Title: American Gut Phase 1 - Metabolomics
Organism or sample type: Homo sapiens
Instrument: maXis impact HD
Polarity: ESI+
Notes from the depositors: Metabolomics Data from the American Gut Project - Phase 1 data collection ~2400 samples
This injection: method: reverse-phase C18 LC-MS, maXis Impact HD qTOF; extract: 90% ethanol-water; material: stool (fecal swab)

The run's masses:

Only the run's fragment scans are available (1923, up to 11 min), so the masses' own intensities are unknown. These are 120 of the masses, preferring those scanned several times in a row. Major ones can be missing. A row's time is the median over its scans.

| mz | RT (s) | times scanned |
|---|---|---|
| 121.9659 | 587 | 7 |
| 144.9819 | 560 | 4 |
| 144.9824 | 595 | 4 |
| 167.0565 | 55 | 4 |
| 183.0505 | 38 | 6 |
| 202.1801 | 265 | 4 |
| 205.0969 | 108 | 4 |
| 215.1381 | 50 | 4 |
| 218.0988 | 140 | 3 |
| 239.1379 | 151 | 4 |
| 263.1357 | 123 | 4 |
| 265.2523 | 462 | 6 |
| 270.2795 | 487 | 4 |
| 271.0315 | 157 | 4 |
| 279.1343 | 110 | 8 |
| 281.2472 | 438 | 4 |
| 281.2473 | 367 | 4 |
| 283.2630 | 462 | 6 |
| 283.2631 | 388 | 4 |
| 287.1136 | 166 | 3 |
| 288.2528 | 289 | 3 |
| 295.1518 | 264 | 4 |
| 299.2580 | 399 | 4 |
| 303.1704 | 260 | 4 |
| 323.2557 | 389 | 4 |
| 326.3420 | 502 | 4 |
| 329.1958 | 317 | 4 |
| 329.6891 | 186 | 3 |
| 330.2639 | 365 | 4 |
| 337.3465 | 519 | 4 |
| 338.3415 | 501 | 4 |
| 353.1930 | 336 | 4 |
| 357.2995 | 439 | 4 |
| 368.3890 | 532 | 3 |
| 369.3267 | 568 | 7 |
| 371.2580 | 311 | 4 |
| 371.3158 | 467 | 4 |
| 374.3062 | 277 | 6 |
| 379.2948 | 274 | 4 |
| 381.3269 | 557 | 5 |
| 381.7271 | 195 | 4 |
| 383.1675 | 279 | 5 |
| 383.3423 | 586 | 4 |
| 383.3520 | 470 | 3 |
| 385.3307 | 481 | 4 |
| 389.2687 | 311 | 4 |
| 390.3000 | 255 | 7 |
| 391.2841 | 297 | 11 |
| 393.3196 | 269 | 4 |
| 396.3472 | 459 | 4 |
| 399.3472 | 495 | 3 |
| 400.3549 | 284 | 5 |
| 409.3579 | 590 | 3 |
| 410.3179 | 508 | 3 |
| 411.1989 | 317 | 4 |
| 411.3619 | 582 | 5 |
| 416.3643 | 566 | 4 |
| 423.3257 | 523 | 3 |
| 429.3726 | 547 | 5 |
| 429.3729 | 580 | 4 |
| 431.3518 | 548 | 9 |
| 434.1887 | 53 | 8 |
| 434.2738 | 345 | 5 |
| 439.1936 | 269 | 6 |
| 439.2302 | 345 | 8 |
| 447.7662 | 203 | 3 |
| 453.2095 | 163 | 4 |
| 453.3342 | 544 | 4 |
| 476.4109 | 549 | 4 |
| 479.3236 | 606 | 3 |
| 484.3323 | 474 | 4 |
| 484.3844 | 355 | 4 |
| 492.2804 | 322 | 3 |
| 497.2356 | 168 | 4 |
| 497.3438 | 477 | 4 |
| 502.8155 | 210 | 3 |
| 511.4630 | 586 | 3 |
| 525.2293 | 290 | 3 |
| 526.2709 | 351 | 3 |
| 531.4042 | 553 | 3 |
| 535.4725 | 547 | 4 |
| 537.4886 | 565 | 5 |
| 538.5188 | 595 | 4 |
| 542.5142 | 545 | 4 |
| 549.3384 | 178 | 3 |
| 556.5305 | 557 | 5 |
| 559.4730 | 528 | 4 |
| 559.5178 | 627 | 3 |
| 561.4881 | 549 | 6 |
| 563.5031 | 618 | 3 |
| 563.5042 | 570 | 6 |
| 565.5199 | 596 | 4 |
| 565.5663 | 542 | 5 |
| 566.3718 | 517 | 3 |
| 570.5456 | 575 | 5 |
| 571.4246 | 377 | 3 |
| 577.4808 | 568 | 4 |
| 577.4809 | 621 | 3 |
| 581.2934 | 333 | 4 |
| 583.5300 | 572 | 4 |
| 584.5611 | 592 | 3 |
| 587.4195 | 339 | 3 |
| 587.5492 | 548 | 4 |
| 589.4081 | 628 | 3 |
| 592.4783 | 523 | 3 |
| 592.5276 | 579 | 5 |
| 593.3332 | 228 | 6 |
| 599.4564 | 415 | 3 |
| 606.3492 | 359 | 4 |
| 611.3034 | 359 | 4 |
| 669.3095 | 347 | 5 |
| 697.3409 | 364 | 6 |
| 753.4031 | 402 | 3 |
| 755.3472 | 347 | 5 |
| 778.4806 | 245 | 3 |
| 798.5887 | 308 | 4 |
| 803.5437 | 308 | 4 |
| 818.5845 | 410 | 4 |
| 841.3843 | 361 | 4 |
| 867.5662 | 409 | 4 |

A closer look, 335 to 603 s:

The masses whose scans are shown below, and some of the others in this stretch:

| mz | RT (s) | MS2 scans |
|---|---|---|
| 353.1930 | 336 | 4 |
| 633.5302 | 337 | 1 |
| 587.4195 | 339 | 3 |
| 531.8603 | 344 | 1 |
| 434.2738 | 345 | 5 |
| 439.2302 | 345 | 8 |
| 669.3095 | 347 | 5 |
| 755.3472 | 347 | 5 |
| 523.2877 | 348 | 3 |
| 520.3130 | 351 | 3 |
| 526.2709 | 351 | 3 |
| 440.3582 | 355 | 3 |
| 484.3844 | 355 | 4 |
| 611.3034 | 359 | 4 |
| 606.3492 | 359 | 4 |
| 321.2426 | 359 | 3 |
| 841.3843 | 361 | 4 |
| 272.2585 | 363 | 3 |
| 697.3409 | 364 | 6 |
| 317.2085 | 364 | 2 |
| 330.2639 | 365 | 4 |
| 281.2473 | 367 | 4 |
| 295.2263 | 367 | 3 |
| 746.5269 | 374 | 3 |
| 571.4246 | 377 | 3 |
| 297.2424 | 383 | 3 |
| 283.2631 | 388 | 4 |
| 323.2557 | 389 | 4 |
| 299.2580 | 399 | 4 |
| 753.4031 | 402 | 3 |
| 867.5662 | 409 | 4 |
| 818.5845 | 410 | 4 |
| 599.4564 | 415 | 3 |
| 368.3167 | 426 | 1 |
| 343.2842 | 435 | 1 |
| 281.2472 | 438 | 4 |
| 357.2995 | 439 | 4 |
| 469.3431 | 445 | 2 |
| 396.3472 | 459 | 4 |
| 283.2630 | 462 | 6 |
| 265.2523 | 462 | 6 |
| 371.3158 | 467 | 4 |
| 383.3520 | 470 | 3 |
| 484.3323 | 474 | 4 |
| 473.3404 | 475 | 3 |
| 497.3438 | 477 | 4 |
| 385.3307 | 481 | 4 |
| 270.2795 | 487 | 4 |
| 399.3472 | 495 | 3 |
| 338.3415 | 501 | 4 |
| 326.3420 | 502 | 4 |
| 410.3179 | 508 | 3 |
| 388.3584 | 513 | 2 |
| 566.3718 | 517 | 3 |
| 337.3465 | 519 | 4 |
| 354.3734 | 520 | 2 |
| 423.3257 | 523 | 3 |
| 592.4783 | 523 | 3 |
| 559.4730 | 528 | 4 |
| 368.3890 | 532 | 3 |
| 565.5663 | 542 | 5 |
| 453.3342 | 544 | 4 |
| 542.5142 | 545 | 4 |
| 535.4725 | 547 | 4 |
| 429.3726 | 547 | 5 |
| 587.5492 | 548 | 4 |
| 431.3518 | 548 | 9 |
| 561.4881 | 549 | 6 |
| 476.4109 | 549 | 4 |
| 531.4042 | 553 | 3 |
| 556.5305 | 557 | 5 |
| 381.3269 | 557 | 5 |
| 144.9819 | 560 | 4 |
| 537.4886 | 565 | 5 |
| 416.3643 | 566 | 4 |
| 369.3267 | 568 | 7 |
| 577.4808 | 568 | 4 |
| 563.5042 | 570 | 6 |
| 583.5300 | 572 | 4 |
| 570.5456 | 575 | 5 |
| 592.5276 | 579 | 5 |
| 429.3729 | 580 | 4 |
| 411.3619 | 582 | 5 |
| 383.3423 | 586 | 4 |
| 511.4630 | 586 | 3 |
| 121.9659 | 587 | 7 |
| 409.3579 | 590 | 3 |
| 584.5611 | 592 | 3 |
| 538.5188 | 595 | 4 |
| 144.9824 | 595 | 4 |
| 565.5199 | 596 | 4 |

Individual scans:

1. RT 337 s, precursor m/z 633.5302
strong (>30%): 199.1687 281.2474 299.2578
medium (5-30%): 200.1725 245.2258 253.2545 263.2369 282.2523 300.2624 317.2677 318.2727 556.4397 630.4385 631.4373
Ion formula C36H73O8+; adduct and structure open. Estimated probability 1.00. Likely class: Fatty Acyls.
Assigned peaks:
  199.1687 C12H23O2+
  245.2258 C18H29+
  263.2369 C18H31O+
  281.2474 C18H33O2+
  299.2578 C18H35O3+
  317.2677 C18H37O4+

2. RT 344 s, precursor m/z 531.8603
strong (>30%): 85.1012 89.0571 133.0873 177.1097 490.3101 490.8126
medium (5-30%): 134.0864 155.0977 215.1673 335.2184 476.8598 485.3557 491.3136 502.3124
Fragments with one fitting formula: 85.1012 C6H13+. No formula scored well. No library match.

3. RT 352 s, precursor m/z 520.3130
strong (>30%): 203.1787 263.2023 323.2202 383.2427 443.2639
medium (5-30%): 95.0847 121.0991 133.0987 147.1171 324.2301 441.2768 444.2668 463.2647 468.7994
Tentative composition C25H46NO10+. A better scan would help confirm this. Estimated probability 0.88.
Assigned peaks:
  95.0847 C7H11+
  147.1171 C11H15+
  203.1787 C15H23+
  323.2202 C19H31O4+
  383.2427 C21H35O6+
  443.2639 C23H39O8+

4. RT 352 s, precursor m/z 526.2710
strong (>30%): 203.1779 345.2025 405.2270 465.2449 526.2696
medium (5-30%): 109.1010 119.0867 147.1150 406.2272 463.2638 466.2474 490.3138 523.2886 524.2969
Fragments with one fitting formula: 109.1010 C8H13+. No formula scored well. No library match.

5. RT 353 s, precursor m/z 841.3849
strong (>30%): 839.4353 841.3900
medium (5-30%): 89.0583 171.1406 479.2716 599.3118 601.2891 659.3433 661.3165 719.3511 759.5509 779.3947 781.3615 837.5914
Tentative composition C39H62NaO18+. This ion alone may not settle the call.

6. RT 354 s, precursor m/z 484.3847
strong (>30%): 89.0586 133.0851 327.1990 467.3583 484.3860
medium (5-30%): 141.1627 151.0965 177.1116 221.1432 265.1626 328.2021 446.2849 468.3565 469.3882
Tentative composition C24H54NO8+. A better scan would help confirm this. Estimated probability 0.73.
Candidates for C24H50O8 [M+NH4]+, with the chance of each:
  CCCCCCCCCCOCCOCCOCCOCCOCCOCCOCCO, p=0.27
  CCCCCCCCCCC(O)COCCOCCOCCOCCOCCOCCO, p=0.04
  none of these, p=0.69
Assigned peaks:
  89.0586 C4H9O2+
  133.0851 C6H13O3+
  141.1627 C10H21+
  151.0965 C6H15O4+
  177.1116 C8H17O4+
  467.3583 C24H51O8+
  484.3860 C24H54NO8+ precursor

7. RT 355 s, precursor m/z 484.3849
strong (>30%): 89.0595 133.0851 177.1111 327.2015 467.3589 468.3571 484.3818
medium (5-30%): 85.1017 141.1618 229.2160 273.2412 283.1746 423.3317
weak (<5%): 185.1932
Ion formula C24H54NO8+; adduct and structure open. Estimated probability 0.99.
Assigned peaks:
  85.1017 C6H13+
  89.0595 C4H9O2+
  133.0851 C6H13O3+
  177.1111 C8H17O4+
  229.2160 C14H29O2+
  283.1746 C12H27O7+
  327.2015 C14H31O8+
  423.3317 C22H47O7+
  484.3818 C24H54NO8+ precursor

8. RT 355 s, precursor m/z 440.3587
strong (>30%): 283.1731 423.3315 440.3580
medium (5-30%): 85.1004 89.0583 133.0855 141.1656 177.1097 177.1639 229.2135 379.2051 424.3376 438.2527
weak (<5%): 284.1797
C22H50NO7+; most likely C22H46O7 as [M+NH4]+. No structure assigned. A better scan would help confirm this. Estimated probability 0.91.
Candidates for C22H46O7 [M+NH4]+, with the chance of each:
  CCCCCCCCCCOCCOCCOCCOCCOCCOCCO, p=0.37
  CCCCCCCCC(C)OCCOCCOCCOCCOCCOCCO (in silico), p=0.04
  CCCCCC(CCC)COCCOCCOCCOCCOCCOCCO, p=0.04
  none of these, p=0.55
Assigned peaks:
  85.1004 C6H13+
  133.0855 C6H13O3+
  177.1639 C13H21+
  423.3315 C22H47O7+
  440.3580 C22H50NO7+ precursor

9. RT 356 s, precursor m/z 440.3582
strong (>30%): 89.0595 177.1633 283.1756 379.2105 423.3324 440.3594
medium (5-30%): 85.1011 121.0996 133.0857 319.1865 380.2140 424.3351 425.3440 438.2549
Ion formula C22H50NO7+; adduct and structure open.

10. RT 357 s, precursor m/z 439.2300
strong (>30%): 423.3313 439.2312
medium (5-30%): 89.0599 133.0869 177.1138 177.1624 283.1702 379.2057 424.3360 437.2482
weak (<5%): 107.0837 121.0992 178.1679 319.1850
Tentative composition C21H36NaO8+. A better scan would help confirm this.

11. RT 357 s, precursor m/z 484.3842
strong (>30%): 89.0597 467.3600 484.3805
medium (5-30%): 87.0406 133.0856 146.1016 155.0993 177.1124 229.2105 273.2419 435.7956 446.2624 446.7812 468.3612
Tentative composition C24H54NO8+. A better scan would help confirm this.

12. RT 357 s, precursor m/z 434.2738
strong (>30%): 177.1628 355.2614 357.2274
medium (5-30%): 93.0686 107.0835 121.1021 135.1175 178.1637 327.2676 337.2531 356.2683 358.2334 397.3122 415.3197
Tentative composition C21H40NO8+. Estimated probability 0.74.
Assigned peaks:
  135.1175 C10H15+
  177.1628 C13H21+
  357.2274 C19H33O6+

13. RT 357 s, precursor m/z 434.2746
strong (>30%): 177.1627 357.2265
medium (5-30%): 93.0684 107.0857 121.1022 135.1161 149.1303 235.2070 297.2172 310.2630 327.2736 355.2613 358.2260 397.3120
C21H40NO8+; most likely C21H36O8 as [M+NH4]+. No structure assigned. Estimated probability 0.78.
Assigned peaks:
  107.0857 C8H11+
  135.1161 C10H15+
  177.1627 C13H21+
  357.2265 C19H33O6+

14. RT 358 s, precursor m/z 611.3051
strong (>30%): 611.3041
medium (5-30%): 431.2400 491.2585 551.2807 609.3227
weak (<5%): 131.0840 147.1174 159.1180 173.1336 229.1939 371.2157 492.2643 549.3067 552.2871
Tentative composition C29H48NaO12+. A better scan would help confirm this.

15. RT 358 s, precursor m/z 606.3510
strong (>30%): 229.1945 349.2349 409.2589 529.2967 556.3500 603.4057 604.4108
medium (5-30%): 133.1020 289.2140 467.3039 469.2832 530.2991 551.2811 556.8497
No formula scored well. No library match.

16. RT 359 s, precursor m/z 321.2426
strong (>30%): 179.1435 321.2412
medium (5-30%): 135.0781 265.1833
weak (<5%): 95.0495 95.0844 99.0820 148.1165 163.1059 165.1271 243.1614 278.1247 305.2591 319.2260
C20H33O3+; most likely C20H32O3 as [M+H]+. No structure assigned. Estimated probability 0.71.
Assigned peaks:
  95.0495 C6H7O+
  95.0844 C7H11+
  165.1271 C11H17O+
  179.1435 C12H19O+
  321.2412 C20H33O3+ precursor

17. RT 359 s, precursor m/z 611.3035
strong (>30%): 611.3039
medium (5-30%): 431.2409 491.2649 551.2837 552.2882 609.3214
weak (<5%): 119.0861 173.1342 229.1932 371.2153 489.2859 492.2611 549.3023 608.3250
Tentative composition C29H48NaO12+. A better scan would help confirm this.

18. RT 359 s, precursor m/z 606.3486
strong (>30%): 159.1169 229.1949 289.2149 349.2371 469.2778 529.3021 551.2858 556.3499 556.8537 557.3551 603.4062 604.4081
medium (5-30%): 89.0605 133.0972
Tentative composition C29H52NO12+. A better scan would help confirm this.

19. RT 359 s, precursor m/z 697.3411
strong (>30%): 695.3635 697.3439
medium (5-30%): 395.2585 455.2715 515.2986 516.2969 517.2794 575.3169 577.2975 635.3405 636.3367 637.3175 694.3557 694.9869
Neutral losses: C2H4O2 to 637.3175. No formula scored well. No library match.

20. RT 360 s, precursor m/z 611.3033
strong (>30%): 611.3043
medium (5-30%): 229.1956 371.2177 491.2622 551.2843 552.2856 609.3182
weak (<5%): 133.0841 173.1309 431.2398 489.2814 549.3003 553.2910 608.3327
Tentative composition C29H48NaO12+. A better scan would help confirm this. Estimated probability 0.80.
Assigned peaks:
  371.2177 C21H32NaO4+
  431.2398 C23H36NaO6+
  489.2814 C26H42NaO7+
  549.3003 C28H46NaO9+
  551.2843 C29H43O10+
  611.3043 C29H48NaO12+ precursor

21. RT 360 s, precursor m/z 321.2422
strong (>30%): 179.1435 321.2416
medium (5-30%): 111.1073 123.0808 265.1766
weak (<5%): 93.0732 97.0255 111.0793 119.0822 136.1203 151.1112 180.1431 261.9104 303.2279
C20H33O3+; most likely C20H32O3 as [M+H]+. No structure assigned. Estimated probability 0.78.
Candidates for C20H32O3 [M+H]+, with the chance of each:
  cladiellisin, C=C1CC2OC(C3C(C(C)C)CCC(=C)C23)C(C)(O)CCC1O, p=0.05
  cladieunicellin A, C=C1CC2OC(C3C(C(C)C)CC=C(C)C23)C(C)(O)CCC1O, p=0.04
  none of these, p=0.91
Assigned peaks:
  111.0793 C7H11O+
  123.0808 C8H11O+
  151.1112 C10H15O+
  179.1435 C12H19O+
  321.2416 C20H33O3+ precursor

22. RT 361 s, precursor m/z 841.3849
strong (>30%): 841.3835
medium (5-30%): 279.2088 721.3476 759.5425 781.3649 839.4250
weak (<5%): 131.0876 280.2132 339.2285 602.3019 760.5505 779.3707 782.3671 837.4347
Tentative composition C39H62NaO18+. This ion alone may not settle the call.

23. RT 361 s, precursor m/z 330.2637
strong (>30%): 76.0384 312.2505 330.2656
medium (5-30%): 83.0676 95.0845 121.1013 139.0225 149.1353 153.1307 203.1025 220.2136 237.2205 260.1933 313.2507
Ion formula C18H36NO4+; adduct and structure open.

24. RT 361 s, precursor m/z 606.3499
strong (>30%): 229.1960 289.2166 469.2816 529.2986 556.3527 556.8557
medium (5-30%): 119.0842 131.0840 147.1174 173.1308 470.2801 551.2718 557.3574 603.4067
Tentative composition C29H52NO12+. A better scan would help confirm this.

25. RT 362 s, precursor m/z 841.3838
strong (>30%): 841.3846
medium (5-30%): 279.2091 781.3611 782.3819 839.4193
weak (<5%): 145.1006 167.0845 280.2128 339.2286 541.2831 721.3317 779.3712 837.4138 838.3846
Tentative composition C39H62NaO18+. This ion alone may not settle the call.

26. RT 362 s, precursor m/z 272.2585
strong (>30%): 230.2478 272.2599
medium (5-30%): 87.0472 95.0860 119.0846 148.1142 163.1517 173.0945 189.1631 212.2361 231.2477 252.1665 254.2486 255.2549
Neutral losses: C2H2O to 230.2478, C2H4O2 to 212.2361. Formula candidates: C16H34NO2+, score 0.60. The first would be C16H33NO2 as [M+H]+. If C16H34NO2+: fragments: 230.2478 C14H32NO+, 212.2361 C14H30N+, 119.0846 C9H11+, 95.0860 C7H11+. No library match.

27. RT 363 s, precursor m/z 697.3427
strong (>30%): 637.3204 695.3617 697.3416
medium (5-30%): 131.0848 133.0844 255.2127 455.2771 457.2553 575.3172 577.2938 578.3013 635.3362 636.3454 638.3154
Tentative composition C33H54NaO14+. A better scan would help confirm this.

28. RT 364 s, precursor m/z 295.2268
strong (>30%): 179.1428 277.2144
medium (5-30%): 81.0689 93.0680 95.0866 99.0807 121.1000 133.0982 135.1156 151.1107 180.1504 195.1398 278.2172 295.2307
Ion formula C18H31O3+; adduct and structure open. A better scan would help confirm this. Estimated probability 0.98.
Assigned peaks:
  81.0689 C6H9+
  99.0807 C6H11O+
  121.1000 C9H13+
  135.1156 C10H15+
  151.1107 C10H15O+
  179.1428 C12H19O+

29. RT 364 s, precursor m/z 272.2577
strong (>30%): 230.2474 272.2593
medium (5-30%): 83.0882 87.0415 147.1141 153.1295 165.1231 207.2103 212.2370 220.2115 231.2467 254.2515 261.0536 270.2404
Ion formula C16H34NO2+; adduct and structure open. A better scan would help confirm this. Estimated probability 0.94.
Assigned peaks:
  207.2103 C15H27+
  212.2370 C14H30N+
  230.2474 C14H32NO+
  272.2593 C16H34NO2+ precursor

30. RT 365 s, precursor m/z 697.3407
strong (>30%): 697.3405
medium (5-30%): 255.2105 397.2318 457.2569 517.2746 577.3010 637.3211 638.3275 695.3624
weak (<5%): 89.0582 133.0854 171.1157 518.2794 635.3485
Tentative composition C33H54NaO14+. A better scan would help confirm this.

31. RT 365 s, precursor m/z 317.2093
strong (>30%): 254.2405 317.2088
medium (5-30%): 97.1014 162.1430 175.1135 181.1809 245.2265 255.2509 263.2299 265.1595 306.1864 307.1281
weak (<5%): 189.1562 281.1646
Tentative composition C18H30NaO3+. This ion alone may not settle the call.

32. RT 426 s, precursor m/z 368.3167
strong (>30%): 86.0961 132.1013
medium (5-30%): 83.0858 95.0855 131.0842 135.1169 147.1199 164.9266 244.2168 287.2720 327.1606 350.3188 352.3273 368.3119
Ion formula C22H42NO3+; adduct and structure open. Estimated probability 0.97.
Assigned peaks:
  83.0858 C6H11+
  86.0961 C5H12N+
  95.0855 C7H11+
  132.1013 C6H14NO2+
  135.1169 C10H15+
  287.2720 C21H35+
  368.3119 C22H42NO3+ precursor

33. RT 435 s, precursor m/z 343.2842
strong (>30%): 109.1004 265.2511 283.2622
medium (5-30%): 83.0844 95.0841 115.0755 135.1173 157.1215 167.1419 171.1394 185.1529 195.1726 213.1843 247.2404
Ion formula C20H39O4+; adduct and structure open. Estimated probability 0.97.
Assigned peaks:
  83.0844 C6H11+
  109.1004 C8H13+
  115.0755 C6H11O2+
  135.1173 C10H15+
  157.1215 C9H17O2+
  167.1419 C11H19O+
  185.1529 C11H21O2+
  213.1843 C13H25O2+
  265.2511 C18H33O+
  283.2622 C18H35O2+

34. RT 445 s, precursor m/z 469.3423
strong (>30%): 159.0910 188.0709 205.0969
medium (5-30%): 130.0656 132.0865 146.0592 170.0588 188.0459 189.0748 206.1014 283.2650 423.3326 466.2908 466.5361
C29H45N2O3+; most likely C29H44N2O3 as [M+H]+. No structure assigned. Estimated probability 0.93. Likely class: Carboxylic acids and derivatives.
Assigned peaks:
  130.0656 C9H8N+
  146.0592 C9H8NO+
  159.0910 C10H11N2+
  170.0588 C11H8NO+
  188.0709 C11H10NO2+
  205.0969 C11H13N2O2+

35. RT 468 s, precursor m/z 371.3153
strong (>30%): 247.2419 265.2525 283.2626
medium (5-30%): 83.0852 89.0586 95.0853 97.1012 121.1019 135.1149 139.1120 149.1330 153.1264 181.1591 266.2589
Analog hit: MG 18:1 | [M+H]+ | delta +14.0157 | +CH2. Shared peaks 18, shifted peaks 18. Ion C22H43O4+, neutral C22H42O4. Reads as one more CH2 (methylated form or homolog). The link is tentative.
Assigned peaks:
  83.0852 C6H11+
  95.0853 C7H11+
  97.1012 C7H13+
  139.1120 C9H15O+
  149.1330 C11H17+
  153.1264 C10H17O+
  181.1591 C12H21O+
  265.2525 C18H33O+
  283.2626 C18H35O2+

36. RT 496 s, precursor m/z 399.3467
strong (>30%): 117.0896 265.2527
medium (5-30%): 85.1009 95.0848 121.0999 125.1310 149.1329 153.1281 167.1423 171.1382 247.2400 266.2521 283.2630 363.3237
C24H47O4+; most likely C24H46O4 as [M+H]+. No structure assigned. Estimated probability 0.95.
Candidates for C24H46O4 [M+H]+, with the chance of each:
  9-hexanoyloxyoctadecanoic acid, CCCCCCCCCC(CCCCCCCC(=O)O)OC(=O)CCCCC, p=0.13
  12-hexanoyloxyoctadecanoic acid, CCCCCCC(CCCCCCCCCCC(=O)O)OC(=O)CCCCC, p=0.09
  2,2-bis(hydroxymethyl)butyl (Z)-octadec-9-enoate, CCCCCCCCC=CCCCCCCCC(=O)OCC(CC)(CO)CO, p=0.03
  none of these, p=0.75
Assigned peaks:
  85.1009 C6H13+
  95.0848 C7H11+
  121.0999 C9H13+
  149.1329 C11H17+
  167.1423 C11H19O+
  171.1382 C10H19O2+
  265.2527 C18H33O+
  283.2630 C18H35O2+
  363.3237 C24H43O2+

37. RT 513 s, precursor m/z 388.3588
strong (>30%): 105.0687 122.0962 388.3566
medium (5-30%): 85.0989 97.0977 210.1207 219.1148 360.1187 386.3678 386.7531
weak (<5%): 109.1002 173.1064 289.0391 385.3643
Tentative composition C26H46NO+. A better scan would help confirm this.

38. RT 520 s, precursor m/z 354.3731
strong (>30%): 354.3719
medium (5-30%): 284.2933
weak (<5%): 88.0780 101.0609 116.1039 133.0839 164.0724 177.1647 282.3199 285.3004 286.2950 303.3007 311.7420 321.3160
C23H48NO+; most likely C23H47NO as [M+H]+. No structure assigned. Estimated probability 0.93.
Assigned peaks:
  284.2933 C18H38NO+
  354.3719 C23H48NO+ precursor

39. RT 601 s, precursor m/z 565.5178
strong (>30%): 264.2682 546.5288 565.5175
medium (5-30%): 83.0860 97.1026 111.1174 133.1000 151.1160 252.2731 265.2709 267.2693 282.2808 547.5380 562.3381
Tentative composition C36H69O4+. Much of the strong signal is not assigned to this ion.

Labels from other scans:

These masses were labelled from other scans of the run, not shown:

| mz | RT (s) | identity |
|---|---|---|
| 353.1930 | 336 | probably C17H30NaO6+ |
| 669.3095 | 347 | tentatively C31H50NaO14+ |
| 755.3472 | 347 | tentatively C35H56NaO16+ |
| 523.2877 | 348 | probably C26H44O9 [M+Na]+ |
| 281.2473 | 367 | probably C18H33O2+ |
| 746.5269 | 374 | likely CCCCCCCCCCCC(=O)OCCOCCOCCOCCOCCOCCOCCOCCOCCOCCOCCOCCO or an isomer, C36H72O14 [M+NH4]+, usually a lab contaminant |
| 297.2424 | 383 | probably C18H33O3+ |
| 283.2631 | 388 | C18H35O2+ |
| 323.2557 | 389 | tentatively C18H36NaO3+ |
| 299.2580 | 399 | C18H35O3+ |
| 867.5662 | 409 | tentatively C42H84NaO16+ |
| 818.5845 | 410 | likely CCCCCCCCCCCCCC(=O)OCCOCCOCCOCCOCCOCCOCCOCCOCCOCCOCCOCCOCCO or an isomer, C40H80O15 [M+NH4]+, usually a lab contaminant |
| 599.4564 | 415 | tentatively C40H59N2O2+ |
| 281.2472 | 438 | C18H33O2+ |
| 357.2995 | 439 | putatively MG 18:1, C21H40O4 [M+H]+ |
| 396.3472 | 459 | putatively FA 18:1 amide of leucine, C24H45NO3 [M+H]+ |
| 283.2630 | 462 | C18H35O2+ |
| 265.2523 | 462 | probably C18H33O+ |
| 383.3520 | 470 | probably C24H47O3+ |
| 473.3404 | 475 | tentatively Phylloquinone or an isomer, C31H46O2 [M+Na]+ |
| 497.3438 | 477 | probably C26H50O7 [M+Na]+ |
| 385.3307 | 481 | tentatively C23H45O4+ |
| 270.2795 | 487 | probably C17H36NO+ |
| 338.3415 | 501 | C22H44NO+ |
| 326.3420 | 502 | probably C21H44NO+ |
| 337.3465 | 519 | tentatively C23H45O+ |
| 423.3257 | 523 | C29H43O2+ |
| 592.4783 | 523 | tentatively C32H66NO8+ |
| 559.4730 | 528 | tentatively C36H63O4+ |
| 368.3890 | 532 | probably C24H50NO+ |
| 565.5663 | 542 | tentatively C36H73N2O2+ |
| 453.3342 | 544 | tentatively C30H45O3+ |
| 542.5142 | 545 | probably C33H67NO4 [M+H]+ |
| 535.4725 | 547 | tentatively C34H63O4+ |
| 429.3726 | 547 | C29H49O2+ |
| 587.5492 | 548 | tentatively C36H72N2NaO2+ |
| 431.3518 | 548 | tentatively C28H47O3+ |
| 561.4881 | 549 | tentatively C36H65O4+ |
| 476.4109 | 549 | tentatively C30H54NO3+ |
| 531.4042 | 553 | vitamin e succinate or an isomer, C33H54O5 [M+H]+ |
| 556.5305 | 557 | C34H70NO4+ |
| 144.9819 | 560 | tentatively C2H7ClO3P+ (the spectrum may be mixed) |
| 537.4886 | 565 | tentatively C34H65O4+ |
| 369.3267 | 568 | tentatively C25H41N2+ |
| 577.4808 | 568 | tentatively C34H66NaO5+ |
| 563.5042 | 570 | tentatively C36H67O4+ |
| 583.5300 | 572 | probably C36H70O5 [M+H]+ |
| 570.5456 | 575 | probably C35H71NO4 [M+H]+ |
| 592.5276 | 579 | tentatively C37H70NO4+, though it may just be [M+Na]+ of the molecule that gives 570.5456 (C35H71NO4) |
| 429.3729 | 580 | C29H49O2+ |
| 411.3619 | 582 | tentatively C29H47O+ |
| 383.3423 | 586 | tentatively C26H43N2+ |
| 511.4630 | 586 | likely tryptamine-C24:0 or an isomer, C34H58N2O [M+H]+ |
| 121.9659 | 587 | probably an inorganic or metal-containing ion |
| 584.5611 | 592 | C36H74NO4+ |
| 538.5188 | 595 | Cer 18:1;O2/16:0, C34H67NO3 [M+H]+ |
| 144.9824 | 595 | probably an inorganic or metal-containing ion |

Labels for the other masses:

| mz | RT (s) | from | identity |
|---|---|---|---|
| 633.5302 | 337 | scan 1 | C36H73O8+ |
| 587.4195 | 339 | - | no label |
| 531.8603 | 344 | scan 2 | no label |
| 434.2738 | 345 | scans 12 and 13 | probably C21H36O8 [M+NH4]+ |
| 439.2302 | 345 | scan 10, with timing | probably [M+Na]+ of the molecule that gives 434.2738 (C21H36O8) |
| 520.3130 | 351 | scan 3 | tentatively C25H46NO10+ |
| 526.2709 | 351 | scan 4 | no label |
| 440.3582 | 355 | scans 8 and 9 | probably C22H46O7 [M+NH4]+ |
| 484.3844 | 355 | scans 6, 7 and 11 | tentatively C24H54NO8+ |
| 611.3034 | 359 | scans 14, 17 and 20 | tentatively C29H48NaO12+ |
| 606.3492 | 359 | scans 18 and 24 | tentatively C29H52NO12+ |
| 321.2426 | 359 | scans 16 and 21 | probably C20H32O3 [M+H]+ |
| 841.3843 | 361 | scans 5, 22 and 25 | tentatively C39H62NaO18+ |
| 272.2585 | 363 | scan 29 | probably C16H34NO2+ |
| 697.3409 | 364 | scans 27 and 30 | tentatively C33H54NaO14+ |
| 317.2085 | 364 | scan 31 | tentatively C18H30NaO3+ |
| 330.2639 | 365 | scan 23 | probably C18H36NO4+ |
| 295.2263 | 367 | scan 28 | probably C18H31O3+ |
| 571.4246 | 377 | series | likely an ethoxylated polymer, in a series 44.026 Da apart in neutral mass |
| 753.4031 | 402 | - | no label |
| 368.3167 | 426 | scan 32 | C22H42NO3+ |
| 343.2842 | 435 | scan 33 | C20H39O4+ |
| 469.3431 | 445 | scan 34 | probably C29H44N2O3 [M+H]+ |
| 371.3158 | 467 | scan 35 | probably C22H42O4 [M+H]+ |
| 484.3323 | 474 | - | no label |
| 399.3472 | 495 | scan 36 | probably C24H46O4 [M+H]+ |
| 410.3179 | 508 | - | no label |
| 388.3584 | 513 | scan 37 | tentatively C26H46NO+ |
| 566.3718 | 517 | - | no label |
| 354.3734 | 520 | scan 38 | probably C23H47NO [M+H]+ |
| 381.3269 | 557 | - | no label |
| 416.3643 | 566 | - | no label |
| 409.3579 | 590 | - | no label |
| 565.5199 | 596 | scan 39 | tentatively C36H69O4+ (the spectrum may be mixed) |

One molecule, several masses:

- At 345 s, 2 masses probably come from one molecule, C21H36O8: 434.2738 [M+NH4]+ and 439.2302 [M+Na]+.